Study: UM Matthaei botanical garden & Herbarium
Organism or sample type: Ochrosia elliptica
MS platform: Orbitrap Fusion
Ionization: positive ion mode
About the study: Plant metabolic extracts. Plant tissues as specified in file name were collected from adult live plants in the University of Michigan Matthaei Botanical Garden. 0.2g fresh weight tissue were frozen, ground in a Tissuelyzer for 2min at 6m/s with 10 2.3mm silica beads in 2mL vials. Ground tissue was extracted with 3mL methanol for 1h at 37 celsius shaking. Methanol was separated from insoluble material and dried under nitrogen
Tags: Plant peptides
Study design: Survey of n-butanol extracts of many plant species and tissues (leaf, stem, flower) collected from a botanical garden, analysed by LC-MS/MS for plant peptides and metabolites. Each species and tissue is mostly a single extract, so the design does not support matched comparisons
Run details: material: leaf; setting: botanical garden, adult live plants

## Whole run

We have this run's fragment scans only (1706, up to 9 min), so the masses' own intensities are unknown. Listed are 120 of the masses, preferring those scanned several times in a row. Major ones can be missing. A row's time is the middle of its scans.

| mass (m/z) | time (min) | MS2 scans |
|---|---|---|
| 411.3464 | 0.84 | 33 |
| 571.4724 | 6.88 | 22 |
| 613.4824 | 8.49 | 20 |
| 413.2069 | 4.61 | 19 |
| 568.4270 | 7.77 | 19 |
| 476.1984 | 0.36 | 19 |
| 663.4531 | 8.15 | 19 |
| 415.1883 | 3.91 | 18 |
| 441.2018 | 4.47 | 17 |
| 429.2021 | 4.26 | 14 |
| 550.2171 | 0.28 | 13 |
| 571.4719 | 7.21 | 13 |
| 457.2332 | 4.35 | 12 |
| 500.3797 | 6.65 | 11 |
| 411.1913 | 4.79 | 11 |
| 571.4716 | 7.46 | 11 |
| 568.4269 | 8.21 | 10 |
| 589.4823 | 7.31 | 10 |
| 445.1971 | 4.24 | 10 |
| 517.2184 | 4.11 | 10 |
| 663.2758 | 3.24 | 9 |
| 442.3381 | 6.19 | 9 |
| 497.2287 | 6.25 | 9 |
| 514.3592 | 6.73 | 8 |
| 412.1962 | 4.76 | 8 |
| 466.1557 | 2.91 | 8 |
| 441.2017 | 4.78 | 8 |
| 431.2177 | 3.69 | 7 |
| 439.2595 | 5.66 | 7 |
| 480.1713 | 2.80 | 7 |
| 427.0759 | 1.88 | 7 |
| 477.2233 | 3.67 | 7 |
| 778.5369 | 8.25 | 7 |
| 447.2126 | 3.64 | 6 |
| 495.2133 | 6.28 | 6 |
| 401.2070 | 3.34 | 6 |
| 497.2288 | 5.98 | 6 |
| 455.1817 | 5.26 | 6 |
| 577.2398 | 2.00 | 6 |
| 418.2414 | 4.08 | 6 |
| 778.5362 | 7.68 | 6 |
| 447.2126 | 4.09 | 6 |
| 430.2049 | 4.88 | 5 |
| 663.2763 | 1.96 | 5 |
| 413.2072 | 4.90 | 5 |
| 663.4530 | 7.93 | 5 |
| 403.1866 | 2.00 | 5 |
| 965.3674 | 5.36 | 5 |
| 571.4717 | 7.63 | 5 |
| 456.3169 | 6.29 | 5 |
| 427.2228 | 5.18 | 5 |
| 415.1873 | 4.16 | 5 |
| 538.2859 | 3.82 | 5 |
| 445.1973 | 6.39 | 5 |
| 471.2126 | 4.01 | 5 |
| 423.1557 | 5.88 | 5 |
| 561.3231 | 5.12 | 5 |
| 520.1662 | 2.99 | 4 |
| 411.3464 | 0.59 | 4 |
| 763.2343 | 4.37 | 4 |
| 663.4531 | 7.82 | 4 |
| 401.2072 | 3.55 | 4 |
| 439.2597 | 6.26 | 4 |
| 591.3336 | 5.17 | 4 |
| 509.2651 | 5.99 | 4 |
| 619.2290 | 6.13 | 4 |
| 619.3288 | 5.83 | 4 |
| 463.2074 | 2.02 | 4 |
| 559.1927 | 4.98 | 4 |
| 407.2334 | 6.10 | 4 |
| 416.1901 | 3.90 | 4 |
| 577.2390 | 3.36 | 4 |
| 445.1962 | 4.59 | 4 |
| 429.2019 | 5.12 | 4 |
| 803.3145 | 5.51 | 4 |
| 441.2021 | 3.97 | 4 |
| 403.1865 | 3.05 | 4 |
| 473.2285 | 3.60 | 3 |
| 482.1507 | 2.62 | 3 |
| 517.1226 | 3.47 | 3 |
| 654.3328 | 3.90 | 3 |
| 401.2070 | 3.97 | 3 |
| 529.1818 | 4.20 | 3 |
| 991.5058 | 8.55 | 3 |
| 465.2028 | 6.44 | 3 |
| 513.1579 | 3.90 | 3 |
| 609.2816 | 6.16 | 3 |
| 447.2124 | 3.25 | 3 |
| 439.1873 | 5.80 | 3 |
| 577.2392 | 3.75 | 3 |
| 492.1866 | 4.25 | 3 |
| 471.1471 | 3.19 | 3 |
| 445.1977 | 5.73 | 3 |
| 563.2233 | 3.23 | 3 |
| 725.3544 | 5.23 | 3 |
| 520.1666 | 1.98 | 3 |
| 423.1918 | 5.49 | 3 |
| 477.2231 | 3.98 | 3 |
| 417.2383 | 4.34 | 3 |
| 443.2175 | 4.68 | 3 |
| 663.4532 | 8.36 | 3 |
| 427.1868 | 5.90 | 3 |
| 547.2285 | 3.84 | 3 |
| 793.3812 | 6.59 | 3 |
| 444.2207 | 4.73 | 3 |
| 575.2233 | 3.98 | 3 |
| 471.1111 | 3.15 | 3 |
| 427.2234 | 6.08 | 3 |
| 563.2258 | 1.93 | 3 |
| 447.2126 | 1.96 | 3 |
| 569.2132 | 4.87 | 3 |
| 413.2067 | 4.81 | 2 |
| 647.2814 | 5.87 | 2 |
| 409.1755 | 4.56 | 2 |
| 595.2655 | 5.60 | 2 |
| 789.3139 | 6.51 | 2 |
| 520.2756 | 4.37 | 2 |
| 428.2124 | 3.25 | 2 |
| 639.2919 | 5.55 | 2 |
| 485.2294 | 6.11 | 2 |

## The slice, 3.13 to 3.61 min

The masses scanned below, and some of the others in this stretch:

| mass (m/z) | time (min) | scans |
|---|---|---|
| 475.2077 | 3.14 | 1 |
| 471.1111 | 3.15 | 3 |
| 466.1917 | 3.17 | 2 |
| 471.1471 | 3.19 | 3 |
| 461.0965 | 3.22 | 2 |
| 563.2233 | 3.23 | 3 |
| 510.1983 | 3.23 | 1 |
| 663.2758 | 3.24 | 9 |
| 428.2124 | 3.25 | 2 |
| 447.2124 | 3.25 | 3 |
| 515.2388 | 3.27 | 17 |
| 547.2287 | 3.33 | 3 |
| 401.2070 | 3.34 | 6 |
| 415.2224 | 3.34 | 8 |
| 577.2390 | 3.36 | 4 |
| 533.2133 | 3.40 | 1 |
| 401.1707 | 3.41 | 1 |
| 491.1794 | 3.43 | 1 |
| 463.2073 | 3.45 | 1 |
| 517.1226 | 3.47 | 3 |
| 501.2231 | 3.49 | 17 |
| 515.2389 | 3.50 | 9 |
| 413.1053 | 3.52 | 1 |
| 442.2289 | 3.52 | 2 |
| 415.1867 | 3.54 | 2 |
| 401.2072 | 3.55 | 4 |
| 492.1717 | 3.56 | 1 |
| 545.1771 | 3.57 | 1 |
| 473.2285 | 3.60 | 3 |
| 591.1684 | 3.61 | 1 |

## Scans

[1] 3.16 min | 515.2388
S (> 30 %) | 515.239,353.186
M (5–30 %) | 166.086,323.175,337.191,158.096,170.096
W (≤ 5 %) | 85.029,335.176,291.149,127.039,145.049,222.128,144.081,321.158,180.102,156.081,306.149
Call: [M+H]+ of C27H34N2O8; a weak lead is CC=C1CN2C3CC1C(COC1OC(CO)C(O)C(O)C1O)(C(=O)OC)C2Cc1c3[nH]c2ccccc12 or something close to it.
Peak formulas, by exact mass:
  m/z 515.239 C27H35N2O8+ (precursor)
  m/z 353.186 C21H25N2O3+ (loss of C6H10O5)
  m/z 337.191 C21H25N2O2+ (loss of C6H10O6)
  m/z 335.176 C21H23N2O2+ (loss of C6H12O6)
  m/z 323.175 C20H23N2O2+ (loss of C7H12O6)
  m/z 306.149 C20H20NO2+
  m/z 291.149 C19H19N2O+
  m/z 222.128 C16H16N+
  m/z 180.102 C10H14NO2+
  m/z 170.096 C12H12N+
  m/z 166.086 C9H12NO2+
  m/z 158.096 C11H12N+
  m/z 156.081 C11H10N+
  m/z 145.049 C6H9O4+
  m/z 144.081 C10H10N+
  m/z 127.039 C6H7O3+
  m/z 85.029 C4H5O2+

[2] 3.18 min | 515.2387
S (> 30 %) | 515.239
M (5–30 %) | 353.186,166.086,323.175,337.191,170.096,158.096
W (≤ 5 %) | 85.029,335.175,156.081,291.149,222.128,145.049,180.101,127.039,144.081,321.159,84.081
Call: [M+H]+ of C27H34N2O8; a weak lead is CC=C1CN2C3CC1C(COC1OC(CO)C(O)C(O)C1O)(C(=O)OC)C2Cc1c3[nH]c2ccccc12 or something close to it.
Peak formulas, by exact mass:
  m/z 515.239 C27H35N2O8+ (precursor)
  m/z 353.186 C21H25N2O3+ (loss of C6H10O5)
  m/z 337.191 C21H25N2O2+ (loss of C6H10O6)
  m/z 335.175 C21H23N2O2+ (loss of C6H12O6)
  m/z 323.175 C20H23N2O2+ (loss of C7H12O6)
  m/z 321.159 C20H21N2O2+ (loss of C7H14O6)
  m/z 291.149 C19H19N2O+
  m/z 222.128 C16H16N+
  m/z 180.101 C10H14NO2+
  m/z 170.096 C12H12N+
  m/z 166.086 C9H12NO2+
  m/z 158.096 C11H12N+
  m/z 156.081 C11H10N+
  m/z 145.049 C6H9O4+
  m/z 144.081 C10H10N+
  m/z 127.039 C6H7O3+
  m/z 85.029 C4H5O2+
  m/z 84.081 C5H10N+

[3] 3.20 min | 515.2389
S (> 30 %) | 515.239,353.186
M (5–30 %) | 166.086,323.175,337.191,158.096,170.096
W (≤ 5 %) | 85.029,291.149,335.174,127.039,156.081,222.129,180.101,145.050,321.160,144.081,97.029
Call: [M+H]+ of C27H34N2O8; a weak lead is CC=C1CN2C3CC1C(COC1OC(CO)C(O)C(O)C1O)(C(=O)OC)C2Cc1c3[nH]c2ccccc12 or something close to it.
Peak formulas, by exact mass:
  m/z 515.239 C27H35N2O8+ (precursor)
  m/z 353.186 C21H25N2O3+ (loss of C6H10O5)
  m/z 337.191 C21H25N2O2+ (loss of C6H10O6)
  m/z 323.175 C20H23N2O2+ (loss of C7H12O6)
  m/z 321.160 C20H21N2O2+ (loss of C7H14O6)
  m/z 291.149 C19H19N2O+
  m/z 222.129 C16H16N+
  m/z 180.101 C10H14NO2+
  m/z 170.096 C12H12N+
  m/z 166.086 C9H12NO2+
  m/z 158.096 C11H12N+
  m/z 156.081 C11H10N+
  m/z 145.050 C6H9O4+
  m/z 144.081 C10H10N+
  m/z 127.039 C6H7O3+
  m/z 97.029 C5H5O2+
  m/z 85.029 C4H5O2+

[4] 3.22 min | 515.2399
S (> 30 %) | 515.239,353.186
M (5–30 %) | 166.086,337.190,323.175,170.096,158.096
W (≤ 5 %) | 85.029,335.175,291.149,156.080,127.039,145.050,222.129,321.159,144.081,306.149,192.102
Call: [M+H]+ of C27H34N2O8; a weak lead is CC=C1CN2C3CC1C(COC1OC(CO)C(O)C(O)C1O)(C(=O)OC)C2Cc1c3[nH]c2ccccc12 or something close to it.
Peak formulas, by exact mass:
  m/z 515.239 C27H35N2O8+ (precursor)
  m/z 353.186 C21H25N2O3+ (loss of C6H10O5)
  m/z 337.190 C21H25N2O2+ (loss of C6H10O6)
  m/z 335.175 C21H23N2O2+ (loss of C6H12O6)
  m/z 323.175 C20H23N2O2+ (loss of C7H12O6)
  m/z 321.159 C20H21N2O2+ (loss of C7H14O6)
  m/z 306.149 C20H20NO2+
  m/z 291.149 C19H19N2O+
  m/z 222.129 C16H16N+
  m/z 170.096 C12H12N+
  m/z 166.086 C9H12NO2+
  m/z 158.096 C11H12N+
  m/z 156.080 C11H10N+
  m/z 145.050 C6H9O4+
  m/z 144.081 C10H10N+
  m/z 127.039 C6H7O3+
  m/z 85.029 C4H5O2+

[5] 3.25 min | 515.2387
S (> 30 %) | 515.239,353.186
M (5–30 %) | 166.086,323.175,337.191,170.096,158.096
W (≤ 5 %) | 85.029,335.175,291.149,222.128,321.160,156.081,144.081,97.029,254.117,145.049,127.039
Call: [M+H]+ of C27H34N2O8; a weak lead is CC=C1CN2C3CC1C(COC1OC(CO)C(O)C(O)C1O)(C(=O)OC)C2Cc1c3[nH]c2ccccc12 or something close to it.
Peak formulas, by exact mass:
  m/z 515.239 C27H35N2O8+ (precursor)
  m/z 353.186 C21H25N2O3+ (loss of C6H10O5)
  m/z 337.191 C21H25N2O2+ (loss of C6H10O6)
  m/z 335.175 C21H23N2O2+ (loss of C6H12O6)
  m/z 323.175 C20H23N2O2+ (loss of C7H12O6)
  m/z 321.160 C20H21N2O2+ (loss of C7H14O6)
  m/z 291.149 C19H19N2O+
  m/z 254.117 C16H16NO2+
  m/z 222.128 C16H16N+
  m/z 170.096 C12H12N+
  m/z 166.086 C9H12NO2+
  m/z 158.096 C11H12N+
  m/z 156.081 C11H10N+
  m/z 145.049 C6H9O4+
  m/z 144.081 C10H10N+
  m/z 127.039 C6H7O3+
  m/z 97.029 C5H5O2+
  m/z 85.029 C4H5O2+

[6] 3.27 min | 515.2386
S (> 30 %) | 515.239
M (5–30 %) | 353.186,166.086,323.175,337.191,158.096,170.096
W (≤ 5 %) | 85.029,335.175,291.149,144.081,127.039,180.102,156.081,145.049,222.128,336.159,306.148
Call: [M+H]+ of C27H34N2O8; a weak lead is CC=C1CN2C3CC1C(COC1OC(CO)C(O)C(O)C1O)(C(=O)OC)C2Cc1c3[nH]c2ccccc12 or something close to it.
Peak formulas, by exact mass:
  m/z 515.239 C27H35N2O8+ (precursor)
  m/z 353.186 C21H25N2O3+ (loss of C6H10O5)
  m/z 337.191 C21H25N2O2+ (loss of C6H10O6)
  m/z 336.159 C21H22NO3+ (loss of C6H13NO5)
  m/z 335.175 C21H23N2O2+ (loss of C6H12O6)
  m/z 323.175 C20H23N2O2+ (loss of C7H12O6)
  m/z 306.148 C20H20NO2+
  m/z 291.149 C19H19N2O+
  m/z 222.128 C16H16N+
  m/z 180.102 C10H14NO2+
  m/z 170.096 C12H12N+
  m/z 166.086 C9H12NO2+
  m/z 158.096 C11H12N+
  m/z 156.081 C11H10N+
  m/z 145.049 C6H9O4+
  m/z 144.081 C10H10N+
  m/z 127.039 C6H7O3+
  m/z 85.029 C4H5O2+

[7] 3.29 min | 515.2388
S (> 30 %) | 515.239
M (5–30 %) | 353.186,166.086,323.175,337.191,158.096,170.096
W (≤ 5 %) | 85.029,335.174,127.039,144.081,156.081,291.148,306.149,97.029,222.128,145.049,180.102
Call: [M+H]+ of C27H34N2O8; a weak lead is CC=C1CN2C3CC1C(COC1OC(CO)C(O)C(O)C1O)(C(=O)OC)C2Cc1c3[nH]c2ccccc12 or something close to it.
Peak formulas, by exact mass:
  m/z 515.239 C27H35N2O8+ (precursor)
  m/z 353.186 C21H25N2O3+ (loss of C6H10O5)
  m/z 337.191 C21H25N2O2+ (loss of C6H10O6)
  m/z 335.174 C21H23N2O2+ (loss of C6H12O6)
  m/z 323.175 C20H23N2O2+ (loss of C7H12O6)
  m/z 306.149 C20H20NO2+
  m/z 291.148 C19H19N2O+
  m/z 222.128 C16H16N+
  m/z 180.102 C10H14NO2+
  m/z 170.096 C12H12N+
  m/z 166.086 C9H12NO2+
  m/z 158.096 C11H12N+
  m/z 156.081 C11H10N+
  m/z 145.049 C6H9O4+
  m/z 144.081 C10H10N+
  m/z 127.039 C6H7O3+
  m/z 97.029 C5H5O2+
  m/z 85.029 C4H5O2+

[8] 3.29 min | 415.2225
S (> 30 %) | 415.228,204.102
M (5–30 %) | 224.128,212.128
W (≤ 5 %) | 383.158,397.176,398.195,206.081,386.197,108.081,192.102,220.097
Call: Ranked ion formulas (unconfirmed): C23H31N2O5+, score 0.70. Top candidate: [M+H]+ of C23H30N2O5. If C23H31N2O5+: fragments: 398.195 C23H28NO5+, 386.197 C22H28NO5+, 224.128 C12H18NO3+, 212.128 C11H18NO3+, 206.081 C11H12NO3+, 204.102 C12H14NO2+, 108.081 C7H10N+.

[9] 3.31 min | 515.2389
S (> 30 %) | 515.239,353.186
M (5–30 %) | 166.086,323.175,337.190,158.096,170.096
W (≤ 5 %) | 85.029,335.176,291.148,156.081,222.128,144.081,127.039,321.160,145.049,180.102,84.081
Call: [M+H]+ of C27H34N2O8; a weak lead is CC=C1CN2C3CC1C(COC1OC(CO)C(O)C(O)C1O)(C(=O)OC)C2Cc1c3[nH]c2ccccc12 or something close to it.
Peak formulas, by exact mass:
  m/z 515.239 C27H35N2O8+ (precursor)
  m/z 353.186 C21H25N2O3+ (loss of C6H10O5)
  m/z 337.190 C21H25N2O2+ (loss of C6H10O6)
  m/z 335.176 C21H23N2O2+ (loss of C6H12O6)
  m/z 323.175 C20H23N2O2+ (loss of C7H12O6)
  m/z 321.160 C20H21N2O2+ (loss of C7H14O6)
  m/z 291.148 C19H19N2O+
  m/z 222.128 C16H16N+
  m/z 180.102 C10H14NO2+
  m/z 170.096 C12H12N+
  m/z 166.086 C9H12NO2+
  m/z 158.096 C11H12N+
  m/z 156.081 C11H10N+
  m/z 145.049 C6H9O4+
  m/z 144.081 C10H10N+
  m/z 127.039 C6H7O3+
  m/z 85.029 C4H5O2+
  m/z 84.081 C5H10N+

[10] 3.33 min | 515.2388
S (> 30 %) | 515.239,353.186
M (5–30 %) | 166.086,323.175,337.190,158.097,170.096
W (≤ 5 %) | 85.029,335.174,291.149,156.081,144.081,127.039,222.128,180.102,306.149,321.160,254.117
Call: [M+H]+ of C27H34N2O8; a weak lead is CC=C1CN2C3CC1C(COC1OC(CO)C(O)C(O)C1O)(C(=O)OC)C2Cc1c3[nH]c2ccccc12 or something close to it.
Peak formulas, by exact mass:
  m/z 515.239 C27H35N2O8+ (precursor)
  m/z 353.186 C21H25N2O3+ (loss of C6H10O5)
  m/z 337.190 C21H25N2O2+ (loss of C6H10O6)
  m/z 335.174 C21H23N2O2+ (loss of C6H12O6)
  m/z 323.175 C20H23N2O2+ (loss of C7H12O6)
  m/z 306.149 C20H20NO2+
  m/z 291.149 C19H19N2O+
  m/z 222.128 C16H16N+
  m/z 180.102 C10H14NO2+
  m/z 170.096 C12H12N+
  m/z 166.086 C9H12NO2+
  m/z 158.097 C11H12N+
  m/z 156.081 C11H10N+
  m/z 144.081 C10H10N+
  m/z 127.039 C6H7O3+
  m/z 85.029 C4H5O2+

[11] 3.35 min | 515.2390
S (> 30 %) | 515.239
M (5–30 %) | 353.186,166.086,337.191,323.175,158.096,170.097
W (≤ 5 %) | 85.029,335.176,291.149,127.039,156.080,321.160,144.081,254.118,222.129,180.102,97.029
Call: [M+H]+ of C27H34N2O8; a weak lead is CC=C1CN2C3CC1C(COC1OC(CO)C(O)C(O)C1O)(C(=O)OC)C2Cc1c3[nH]c2ccccc12 or something close to it.
Peak formulas, by exact mass:
  m/z 515.239 C27H35N2O8+ (precursor)
  m/z 353.186 C21H25N2O3+ (loss of C6H10O5)
  m/z 337.191 C21H25N2O2+ (loss of C6H10O6)
  m/z 335.176 C21H23N2O2+ (loss of C6H12O6)
  m/z 323.175 C20H23N2O2+ (loss of C7H12O6)
  m/z 321.160 C20H21N2O2+ (loss of C7H14O6)
  m/z 291.149 C19H19N2O+
  m/z 254.118 C16H16NO2+
  m/z 180.102 C10H14NO2+
  m/z 170.097 C12H12N+
  m/z 166.086 C9H12NO2+
  m/z 158.096 C11H12N+
  m/z 156.080 C11H10N+
  m/z 144.081 C10H10N+
  m/z 127.039 C6H7O3+
  m/z 97.029 C5H5O2+
  m/z 85.029 C4H5O2+

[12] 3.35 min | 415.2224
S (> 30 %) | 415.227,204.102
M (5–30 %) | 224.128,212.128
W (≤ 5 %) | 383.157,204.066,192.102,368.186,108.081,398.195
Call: Ranked ion formulas (unconfirmed): C23H31N2O5+, score 0.74. Top candidate: [M+H]+ of C23H30N2O5. If C23H31N2O5+: peaks explained: 224.128 C12H18NO3+, 212.128 C11H18NO3+, 204.102 C12H14NO2+, 204.066 C11H10NO3+, 192.102 C11H14NO2+.

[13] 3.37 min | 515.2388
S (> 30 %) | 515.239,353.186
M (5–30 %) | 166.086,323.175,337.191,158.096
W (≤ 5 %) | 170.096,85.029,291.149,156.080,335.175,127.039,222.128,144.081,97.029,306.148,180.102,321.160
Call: [M+H]+ of C27H34N2O8; a weak lead is CC=C1CN2C3CC1C(COC1OC(CO)C(O)C(O)C1O)(C(=O)OC)C2Cc1c3[nH]c2ccccc12 or something close to it.
Peak formulas, by exact mass:
  m/z 515.239 C27H35N2O8+ (precursor)
  m/z 353.186 C21H25N2O3+ (loss of C6H10O5)
  m/z 337.191 C21H25N2O2+ (loss of C6H10O6)
  m/z 335.175 C21H23N2O2+ (loss of C6H12O6)
  m/z 323.175 C20H23N2O2+ (loss of C7H12O6)
  m/z 321.160 C20H21N2O2+ (loss of C7H14O6)
  m/z 306.148 C20H20NO2+
  m/z 291.149 C19H19N2O+
  m/z 222.128 C16H16N+
  m/z 180.102 C10H14NO2+
  m/z 170.096 C12H12N+
  m/z 166.086 C9H12NO2+
  m/z 158.096 C11H12N+
  m/z 156.080 C11H10N+
  m/z 144.081 C10H10N+
  m/z 127.039 C6H7O3+
  m/z 97.029 C5H5O2+
  m/z 85.029 C4H5O2+

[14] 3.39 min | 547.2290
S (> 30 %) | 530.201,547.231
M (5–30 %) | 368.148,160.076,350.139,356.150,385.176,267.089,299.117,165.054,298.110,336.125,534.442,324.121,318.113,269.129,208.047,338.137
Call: [M+H]+ of C27H34N2O10; a weak lead is C=CC1C(OC2OC(CO)C(O)C(O)C2O)OC=C(C(=O)OC)C1CC1NCCc2c1[nH]c1ccc(O)cc21 or something close to it.
Peak formulas, by exact mass:
  m/z 547.231 C27H35N2O10+ (precursor)
  m/z 530.201 C27H32NO10+ (loss of NH3)
  m/z 385.176 C21H25N2O5+ (loss of C6H10O5)
  m/z 368.148 C21H22NO5+ (loss of C6H13NO5)
  m/z 356.150 C20H22NO5+ (loss of C7H13NO5)
  m/z 350.139 C21H20NO4+ (loss of C6H15NO6)
  m/z 338.137 C20H20NO4+
  m/z 269.129 C16H17N2O2+
  m/z 267.089 C16H13NO3+•
  m/z 165.054 C9H9O3+
  m/z 160.076 C10H10NO+
Structure candidates for C27H34N2O10 [M+H]+, most likely first:
  C=CC1C(OC2OC(CO)C(O)C(O)C2O)OC=C(C(=O)OC)C1CC1NCCc2c1[nH]c1ccc(O)cc21: 14%
  C=CC1C(OC2OC(CO)C(O)C(O)C2O)OC=C(C(=O)OC)C1CC1NCCc2c1[nH]c1c(O)cccc21 (in silico): 3%
  other: 83%

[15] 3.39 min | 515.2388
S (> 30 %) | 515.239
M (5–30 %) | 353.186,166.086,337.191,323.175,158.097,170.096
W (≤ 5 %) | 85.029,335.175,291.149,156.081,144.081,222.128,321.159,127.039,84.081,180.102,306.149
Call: [M+H]+ of C27H34N2O8; a weak lead is CC=C1CN2C3CC1C(COC1OC(CO)C(O)C(O)C1O)(C(=O)OC)C2Cc1c3[nH]c2ccccc12 or something close to it.
Peak formulas, by exact mass:
  m/z 515.239 C27H35N2O8+ (precursor)
  m/z 353.186 C21H25N2O3+ (loss of C6H10O5)
  m/z 337.191 C21H25N2O2+ (loss of C6H10O6)
  m/z 335.175 C21H23N2O2+ (loss of C6H12O6)
  m/z 323.175 C20H23N2O2+ (loss of C7H12O6)
  m/z 321.159 C20H21N2O2+ (loss of C7H14O6)
  m/z 306.149 C20H20NO2+
  m/z 291.149 C19H19N2O+
  m/z 222.128 C16H16N+
  m/z 180.102 C10H14NO2+
  m/z 170.096 C12H12N+
  m/z 166.086 C9H12NO2+
  m/z 158.097 C11H12N+
  m/z 156.081 C11H10N+
  m/z 144.081 C10H10N+
  m/z 127.039 C6H7O3+
  m/z 85.029 C4H5O2+
  m/z 84.081 C5H10N+

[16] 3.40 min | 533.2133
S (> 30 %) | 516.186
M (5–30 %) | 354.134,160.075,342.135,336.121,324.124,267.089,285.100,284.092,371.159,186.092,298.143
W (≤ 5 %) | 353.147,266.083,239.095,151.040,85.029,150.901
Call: Ranked ion formulas (unconfirmed): C26H33N2O10+, score 0.54; C21H38N2NaO10S+, score 0.24; C27H37N2O5S2+, score 0.13. Top candidate: [M+NH4]+ of C26H29NO10. If C26H33N2O10+: fragments: 516.186 C26H30NO10+, 354.134 C20H20NO5+, 342.135 C19H20NO5+, 324.124 C19H18NO4+, 298.143 C18H20NO3+, 284.092 C16H14NO4+, 186.092 C12H12NO+, 160.075 C10H10NO+. Losses from the precursor: NH3 to 516.186.

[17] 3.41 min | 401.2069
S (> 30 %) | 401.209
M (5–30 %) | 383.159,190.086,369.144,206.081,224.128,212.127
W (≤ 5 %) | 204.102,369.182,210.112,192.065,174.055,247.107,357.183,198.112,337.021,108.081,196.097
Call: C22H29N2O5+; most likely C22H28N2O5 as [M+H]+. No structure assigned.
Peak formulas, by exact mass:
  m/z 401.209 C22H29N2O5+ (precursor)
  m/z 369.182 C21H25N2O4+ (loss of CH4O)
  m/z 357.183 C20H25N2O4+ (loss of C2H4O)
  m/z 247.107 C13H15N2O3+ (loss of C9H14O2)
  m/z 224.128 C12H18NO3+ (loss of C10H11NO2)
  m/z 212.127 C11H18NO3+ (loss of C11H11NO2)
  m/z 210.112 C11H16NO3+ (loss of C11H13NO2)
  m/z 206.081 C11H12NO3+ (loss of C11H17NO2)
  m/z 204.102 C12H14NO2+ (loss of C10H15NO3)
  m/z 198.112 C10H16NO3+
  m/z 196.097 C10H14NO3+
  m/z 192.065 C10H10NO3+
  m/z 190.086 C11H12NO2+
  m/z 174.055 C10H8NO2+
  m/z 108.081 C7H10N+

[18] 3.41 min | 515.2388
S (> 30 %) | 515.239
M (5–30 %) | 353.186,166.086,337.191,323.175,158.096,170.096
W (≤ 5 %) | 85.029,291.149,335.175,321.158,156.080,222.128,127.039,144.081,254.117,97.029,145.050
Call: [M+H]+ of C27H34N2O8; a weak lead is CC=C1CN2C3CC1C(COC1OC(CO)C(O)C(O)C1O)(C(=O)OC)C2Cc1c3[nH]c2ccccc12 or something close to it.
Peak formulas, by exact mass:
  m/z 515.239 C27H35N2O8+ (precursor)
  m/z 353.186 C21H25N2O3+ (loss of C6H10O5)
  m/z 337.191 C21H25N2O2+ (loss of C6H10O6)
  m/z 335.175 C21H23N2O2+ (loss of C6H12O6)
  m/z 323.175 C20H23N2O2+ (loss of C7H12O6)
  m/z 291.149 C19H19N2O+
  m/z 254.117 C16H16NO2+
  m/z 222.128 C16H16N+
  m/z 170.096 C12H12N+
  m/z 166.086 C9H12NO2+
  m/z 158.096 C11H12N+
  m/z 156.080 C11H10N+
  m/z 145.050 C6H9O4+
  m/z 144.081 C10H10N+
  m/z 127.039 C6H7O3+
  m/z 97.029 C5H5O2+
  m/z 85.029 C4H5O2+

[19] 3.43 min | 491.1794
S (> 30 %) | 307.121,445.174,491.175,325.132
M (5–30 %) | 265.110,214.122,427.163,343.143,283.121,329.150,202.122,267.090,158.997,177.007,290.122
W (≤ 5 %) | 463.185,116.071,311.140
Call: Ranked ion formulas (unconfirmed): C27H27N2O7+, score 0.20. Losses from the precursor: CH2O2 to 445.174, CH2O2 + H2O to 427.163.

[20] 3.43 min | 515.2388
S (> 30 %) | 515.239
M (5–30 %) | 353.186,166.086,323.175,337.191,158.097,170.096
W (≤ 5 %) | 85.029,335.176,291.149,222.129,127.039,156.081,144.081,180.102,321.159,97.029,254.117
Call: [M+H]+ of C27H34N2O8; a weak lead is CC=C1CN2C3CC1C(COC1OC(CO)C(O)C(O)C1O)(C(=O)OC)C2Cc1c3[nH]c2ccccc12 or something close to it.
Peak formulas, by exact mass:
  m/z 515.239 C27H35N2O8+ (precursor)
  m/z 353.186 C21H25N2O3+ (loss of C6H10O5)
  m/z 337.191 C21H25N2O2+ (loss of C6H10O6)
  m/z 335.176 C21H23N2O2+ (loss of C6H12O6)
  m/z 323.175 C20H23N2O2+ (loss of C7H12O6)
  m/z 321.159 C20H21N2O2+ (loss of C7H14O6)
  m/z 291.149 C19H19N2O+
  m/z 254.117 C16H16NO2+
  m/z 180.102 C10H14NO2+
  m/z 170.096 C12H12N+
  m/z 166.086 C9H12NO2+
  m/z 158.097 C11H12N+
  m/z 156.081 C11H10N+
  m/z 144.081 C10H10N+
  m/z 127.039 C6H7O3+
  m/z 97.029 C5H5O2+
  m/z 85.029 C4H5O2+

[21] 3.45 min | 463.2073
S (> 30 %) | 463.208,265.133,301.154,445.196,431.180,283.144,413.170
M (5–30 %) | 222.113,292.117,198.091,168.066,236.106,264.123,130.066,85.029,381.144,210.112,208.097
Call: Tentative composition C23H31N2O8+.
Peak formulas, by exact mass:
  m/z 463.208 C23H31N2O8+ (precursor)
  m/z 445.196 C23H29N2O7+ (loss of H2O)
  m/z 431.180 C22H27N2O7+ (loss of CH4O)
  m/z 413.170 C22H25N2O6+
  m/z 381.144 C21H21N2O5+
  m/z 301.154 C17H21N2O3+ (loss of C6H10O5)
  m/z 292.117 C15H18NO5+ (loss of C8H13NO3)
  m/z 283.144 C17H19N2O2+ (loss of C6H12O6)
  m/z 265.133 C17H17N2O+ (loss of C6H14O7)
  m/z 264.123 C14H18NO4+ (loss of C9H13NO4)
  m/z 236.106 C16H14NO+
  m/z 222.113 C12H16NO3+
  m/z 210.112 C11H16NO3+
  m/z 208.097 C11H14NO3+
  m/z 198.091 C13H12NO+
  m/z 168.066 C8H10NO3+
  m/z 130.066 C9H8N+
  m/z 85.029 C4H5O2+

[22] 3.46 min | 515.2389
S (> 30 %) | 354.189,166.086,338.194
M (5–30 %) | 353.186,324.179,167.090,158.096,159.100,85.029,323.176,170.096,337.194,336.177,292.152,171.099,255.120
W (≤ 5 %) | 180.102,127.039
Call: Tentative composition C27H35N2O8+.

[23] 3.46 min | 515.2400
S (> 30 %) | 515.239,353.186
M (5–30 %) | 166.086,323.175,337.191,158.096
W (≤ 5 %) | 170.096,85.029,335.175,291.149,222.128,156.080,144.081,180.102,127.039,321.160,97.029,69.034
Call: [M+H]+ of C27H34N2O8; a weak lead is CC=C1CN2C3CC1C(COC1OC(CO)C(O)C(O)C1O)(C(=O)OC)C2Cc1c3[nH]c2ccccc12 or something close to it.
Peak formulas, by exact mass:
  m/z 515.239 C27H35N2O8+ (precursor)
  m/z 353.186 C21H25N2O3+ (loss of C6H10O5)
  m/z 337.191 C21H25N2O2+ (loss of C6H10O6)
  m/z 335.175 C21H23N2O2+ (loss of C6H12O6)
  m/z 323.175 C20H23N2O2+ (loss of C7H12O6)
  m/z 321.160 C20H21N2O2+ (loss of C7H14O6)
  m/z 291.149 C19H19N2O+
  m/z 222.128 C16H16N+
  m/z 180.102 C10H14NO2+
  m/z 170.096 C12H12N+
  m/z 166.086 C9H12NO2+
  m/z 158.096 C11H12N+
  m/z 156.080 C11H10N+
  m/z 144.081 C10H10N+
  m/z 127.039 C6H7O3+
  m/z 97.029 C5H5O2+
  m/z 85.029 C4H5O2+
  m/z 69.034 C4H5O+

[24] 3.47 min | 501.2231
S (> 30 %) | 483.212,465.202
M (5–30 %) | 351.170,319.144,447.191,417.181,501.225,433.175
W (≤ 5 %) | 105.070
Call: C26H33N2O8+; most likely C26H32N2O8 as [M+H]+. No structure assigned.
Peak formulas, by exact mass:
  m/z 501.225 C26H33N2O8+ (precursor)
  m/z 483.212 C26H31N2O7+ (loss of H2O)
  m/z 465.202 C26H29N2O6+ (loss of 2 H2O)
  m/z 447.191 C26H27N2O5+ (loss of 3 H2O)
  m/z 433.175 C25H25N2O5+
  m/z 417.181 C25H25N2O4+
  m/z 351.170 C21H23N2O3+ (loss of C5H10O5)
  m/z 319.144 C20H19N2O2+ (loss of C6H14O6)

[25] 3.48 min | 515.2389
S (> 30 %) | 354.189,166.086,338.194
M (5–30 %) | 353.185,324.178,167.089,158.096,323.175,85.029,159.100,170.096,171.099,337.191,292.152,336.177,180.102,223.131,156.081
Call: Tentative composition C27H35N2O8+.

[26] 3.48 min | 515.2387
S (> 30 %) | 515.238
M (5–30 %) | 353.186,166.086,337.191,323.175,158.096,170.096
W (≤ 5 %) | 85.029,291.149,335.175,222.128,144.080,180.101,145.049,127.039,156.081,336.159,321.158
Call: [M+H]+ of C27H34N2O8; a weak lead is CC=C1CN2C3CC1C(COC1OC(CO)C(O)C(O)C1O)(C(=O)OC)C2Cc1c3[nH]c2ccccc12 or something close to it.
Peak formulas, by exact mass:
  m/z 515.238 C27H35N2O8+ (precursor)
  m/z 353.186 C21H25N2O3+ (loss of C6H10O5)
  m/z 337.191 C21H25N2O2+ (loss of C6H10O6)
  m/z 336.159 C21H22NO3+ (loss of C6H13NO5)
  m/z 335.175 C21H23N2O2+ (loss of C6H12O6)
  m/z 323.175 C20H23N2O2+ (loss of C7H12O6)
  m/z 291.149 C19H19N2O+
  m/z 222.128 C16H16N+
  m/z 180.101 C10H14NO2+
  m/z 170.096 C12H12N+
  m/z 166.086 C9H12NO2+
  m/z 158.096 C11H12N+
  m/z 156.081 C11H10N+
  m/z 145.049 C6H9O4+
  m/z 144.080 C10H10N+
  m/z 127.039 C6H7O3+
  m/z 85.029 C4H5O2+

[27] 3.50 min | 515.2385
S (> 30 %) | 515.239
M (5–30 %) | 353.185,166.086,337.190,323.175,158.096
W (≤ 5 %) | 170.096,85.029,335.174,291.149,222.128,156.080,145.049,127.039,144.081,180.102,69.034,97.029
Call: [M+H]+ of C27H34N2O8; a weak lead is CC=C1CN2C3CC1C(COC1OC(CO)C(O)C(O)C1O)(C(=O)OC)C2Cc1c3[nH]c2ccccc12 or something close to it.
Peak formulas, by exact mass:
  m/z 515.239 C27H35N2O8+ (precursor)
  m/z 353.185 C21H25N2O3+ (loss of C6H10O5)
  m/z 337.190 C21H25N2O2+ (loss of C6H10O6)
  m/z 335.174 C21H23N2O2+ (loss of C6H12O6)
  m/z 323.175 C20H23N2O2+ (loss of C7H12O6)
  m/z 291.149 C19H19N2O+
  m/z 222.128 C16H16N+
  m/z 180.102 C10H14NO2+
  m/z 170.096 C12H12N+
  m/z 166.086 C9H12NO2+
  m/z 158.096 C11H12N+
  m/z 156.080 C11H10N+
  m/z 145.049 C6H9O4+
  m/z 144.081 C10H10N+
  m/z 127.039 C6H7O3+
  m/z 97.029 C5H5O2+
  m/z 85.029 C4H5O2+
  m/z 69.034 C4H5O+

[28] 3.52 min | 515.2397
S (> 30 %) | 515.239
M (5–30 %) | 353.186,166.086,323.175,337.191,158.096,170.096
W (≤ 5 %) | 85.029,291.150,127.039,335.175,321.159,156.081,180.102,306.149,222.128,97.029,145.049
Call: [M+H]+ of C27H34N2O8; a weak lead is CC=C1CN2C3CC1C(COC1OC(CO)C(O)C(O)C1O)(C(=O)OC)C2Cc1c3[nH]c2ccccc12 or something close to it.
Peak formulas, by exact mass:
  m/z 515.239 C27H35N2O8+ (precursor)
  m/z 353.186 C21H25N2O3+ (loss of C6H10O5)
  m/z 337.191 C21H25N2O2+ (loss of C6H10O6)
  m/z 335.175 C21H23N2O2+ (loss of C6H12O6)
  m/z 323.175 C20H23N2O2+ (loss of C7H12O6)
  m/z 321.159 C20H21N2O2+ (loss of C7H14O6)
  m/z 306.149 C20H20NO2+
  m/z 291.150 C19H19N2O+
  m/z 222.128 C16H16N+
  m/z 180.102 C10H14NO2+
  m/z 170.096 C12H12N+
  m/z 166.086 C9H12NO2+
  m/z 158.096 C11H12N+
  m/z 156.081 C11H10N+
  m/z 145.049 C6H9O4+
  m/z 127.039 C6H7O3+
  m/z 97.029 C5H5O2+
  m/z 85.029 C4H5O2+

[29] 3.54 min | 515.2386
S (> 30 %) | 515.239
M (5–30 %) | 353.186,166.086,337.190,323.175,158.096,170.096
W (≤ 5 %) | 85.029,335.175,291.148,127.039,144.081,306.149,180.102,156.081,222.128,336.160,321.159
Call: [M+H]+ of C27H34N2O8; a weak lead is CC=C1CN2C3CC1C(COC1OC(CO)C(O)C(O)C1O)(C(=O)OC)C2Cc1c3[nH]c2ccccc12 or something close to it.
Peak formulas, by exact mass:
  m/z 515.239 C27H35N2O8+ (precursor)
  m/z 353.186 C21H25N2O3+ (loss of C6H10O5)
  m/z 337.190 C21H25N2O2+ (loss of C6H10O6)
  m/z 336.160 C21H22NO3+ (loss of C6H13NO5)
  m/z 335.175 C21H23N2O2+ (loss of C6H12O6)
  m/z 323.175 C20H23N2O2+ (loss of C7H12O6)
  m/z 321.159 C20H21N2O2+ (loss of C7H14O6)
  m/z 306.149 C20H20NO2+
  m/z 291.148 C19H19N2O+
  m/z 222.128 C16H16N+
  m/z 180.102 C10H14NO2+
  m/z 170.096 C12H12N+
  m/z 166.086 C9H12NO2+
  m/z 158.096 C11H12N+
  m/z 156.081 C11H10N+
  m/z 144.081 C10H10N+
  m/z 127.039 C6H7O3+
  m/z 85.029 C4H5O2+

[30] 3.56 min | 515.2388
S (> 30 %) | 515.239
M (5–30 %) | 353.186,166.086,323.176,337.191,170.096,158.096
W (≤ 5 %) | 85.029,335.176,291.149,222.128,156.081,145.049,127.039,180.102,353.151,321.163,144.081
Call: [M+H]+ of C27H34N2O8; a weak lead is CC=C1CN2C3CC1C(COC1OC(CO)C(O)C(O)C1O)(C(=O)OC)C2Cc1c3[nH]c2ccccc12 or something close to it.
Peak formulas, by exact mass:
  m/z 515.239 C27H35N2O8+ (precursor)
  m/z 353.186 C21H25N2O3+ (loss of C6H10O5)
  m/z 353.151 C20H21N2O4+ (loss of C7H14O4)
  m/z 337.191 C21H25N2O2+ (loss of C6H10O6)
  m/z 335.176 C21H23N2O2+ (loss of C6H12O6)
  m/z 323.176 C20H23N2O2+ (loss of C7H12O6)
  m/z 321.163 C25H21+
  m/z 291.149 C19H19N2O+
  m/z 222.128 C16H16N+
  m/z 180.102 C10H14NO2+
  m/z 170.096 C12H12N+
  m/z 166.086 C9H12NO2+
  m/z 158.096 C11H12N+
  m/z 156.081 C11H10N+
  m/z 145.049 C6H9O4+
  m/z 144.081 C10H10N+
  m/z 127.039 C6H7O3+
  m/z 85.029 C4H5O2+

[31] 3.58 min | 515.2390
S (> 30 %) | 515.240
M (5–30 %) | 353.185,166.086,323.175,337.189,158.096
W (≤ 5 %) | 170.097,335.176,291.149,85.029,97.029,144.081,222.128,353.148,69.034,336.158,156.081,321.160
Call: [M+H]+ of C27H34N2O8; a weak lead is CC=C1CN2C3CC1C(COC1OC(CO)C(O)C(O)C1O)(C(=O)OC)C2Cc1c3[nH]c2ccccc12 or something close to it.
Peak formulas, by exact mass:
  m/z 515.240 C27H35N2O8+ (precursor)
  m/z 353.185 C21H25N2O3+ (loss of C6H10O5)
  m/z 353.148 C20H21N2O4+ (loss of C7H14O4)
  m/z 337.189 C18H27NO5+•
  m/z 335.176 C21H23N2O2+ (loss of C6H12O6)
  m/z 323.175 C20H23N2O2+ (loss of C7H12O6)
  m/z 321.160 C20H21N2O2+ (loss of C7H14O6)
  m/z 291.149 C19H19N2O+
  m/z 222.128 C16H16N+
  m/z 170.097 C12H12N+
  m/z 166.086 C9H12NO2+
  m/z 158.096 C11H12N+
  m/z 156.081 C11H10N+
  m/z 144.081 C10H10N+
  m/z 97.029 C5H5O2+
  m/z 85.029 C4H5O2+
  m/z 69.034 C4H5O+

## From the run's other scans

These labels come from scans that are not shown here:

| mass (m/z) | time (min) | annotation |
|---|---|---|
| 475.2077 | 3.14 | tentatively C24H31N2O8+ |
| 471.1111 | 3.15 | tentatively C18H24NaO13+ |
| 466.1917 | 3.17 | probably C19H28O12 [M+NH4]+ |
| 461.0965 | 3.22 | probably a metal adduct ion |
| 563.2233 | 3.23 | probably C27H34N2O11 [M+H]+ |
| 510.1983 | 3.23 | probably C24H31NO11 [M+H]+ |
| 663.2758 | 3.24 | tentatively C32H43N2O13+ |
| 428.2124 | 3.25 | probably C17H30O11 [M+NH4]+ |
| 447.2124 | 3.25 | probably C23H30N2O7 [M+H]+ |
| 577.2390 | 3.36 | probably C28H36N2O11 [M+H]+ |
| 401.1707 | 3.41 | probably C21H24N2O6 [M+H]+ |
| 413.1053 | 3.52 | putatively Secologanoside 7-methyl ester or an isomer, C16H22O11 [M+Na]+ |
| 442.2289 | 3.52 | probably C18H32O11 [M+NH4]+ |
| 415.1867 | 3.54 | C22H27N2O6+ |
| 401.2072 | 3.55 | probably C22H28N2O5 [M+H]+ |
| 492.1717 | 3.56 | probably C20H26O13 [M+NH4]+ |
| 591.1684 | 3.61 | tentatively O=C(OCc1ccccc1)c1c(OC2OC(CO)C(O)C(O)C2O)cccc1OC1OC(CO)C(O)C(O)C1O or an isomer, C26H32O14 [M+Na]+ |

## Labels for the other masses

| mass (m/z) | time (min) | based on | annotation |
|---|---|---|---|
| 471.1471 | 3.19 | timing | probably [M+Na]+ of the molecule that gives 466.1917 (C19H28O12) |
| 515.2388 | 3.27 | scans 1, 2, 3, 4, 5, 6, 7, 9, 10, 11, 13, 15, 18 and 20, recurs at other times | tentatively CC=C1CN2C3CC1C(COC1OC(CO)C(O)C(O)C1O)(C(=O)OC)C2Cc1c3[nH]c2ccccc12 or an isomer, C27H34N2O8 [M+H]+ (perhaps background, or a peak's tail) |
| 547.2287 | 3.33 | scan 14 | tentatively C=CC1C(OC2OC(CO)C(O)C(O)C2O)OC=C(C(=O)OC)C1CC1NCCc2c1[nH]c1ccc(O)cc21 or an isomer, C27H34N2O10 [M+H]+ |
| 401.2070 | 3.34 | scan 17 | probably C22H28N2O5 [M+H]+ |
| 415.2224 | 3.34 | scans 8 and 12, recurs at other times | unknown (perhaps background, or a peak's tail) |
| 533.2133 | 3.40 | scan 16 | unknown |
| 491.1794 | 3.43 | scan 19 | unknown |
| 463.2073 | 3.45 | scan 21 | tentatively C23H31N2O8+ |
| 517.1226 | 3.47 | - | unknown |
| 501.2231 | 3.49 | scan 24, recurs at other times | probably C26H32N2O8 [M+H]+ (perhaps background, or a peak's tail) |
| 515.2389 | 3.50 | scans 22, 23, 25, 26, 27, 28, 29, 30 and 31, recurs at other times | tentatively CC=C1CN2C3CC1C(COC1OC(CO)C(O)C(O)C1O)(C(=O)OC)C2Cc1c3[nH]c2ccccc12 or an isomer, C27H34N2O8 [M+H]+ (perhaps background, or a peak's tail) |
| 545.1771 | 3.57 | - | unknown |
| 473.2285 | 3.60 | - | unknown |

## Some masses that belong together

- At 3.17 min, 2 masses probably come from one molecule, C19H28O12: 466.1917 [M+NH4]+ and 471.1471 [M+Na]+.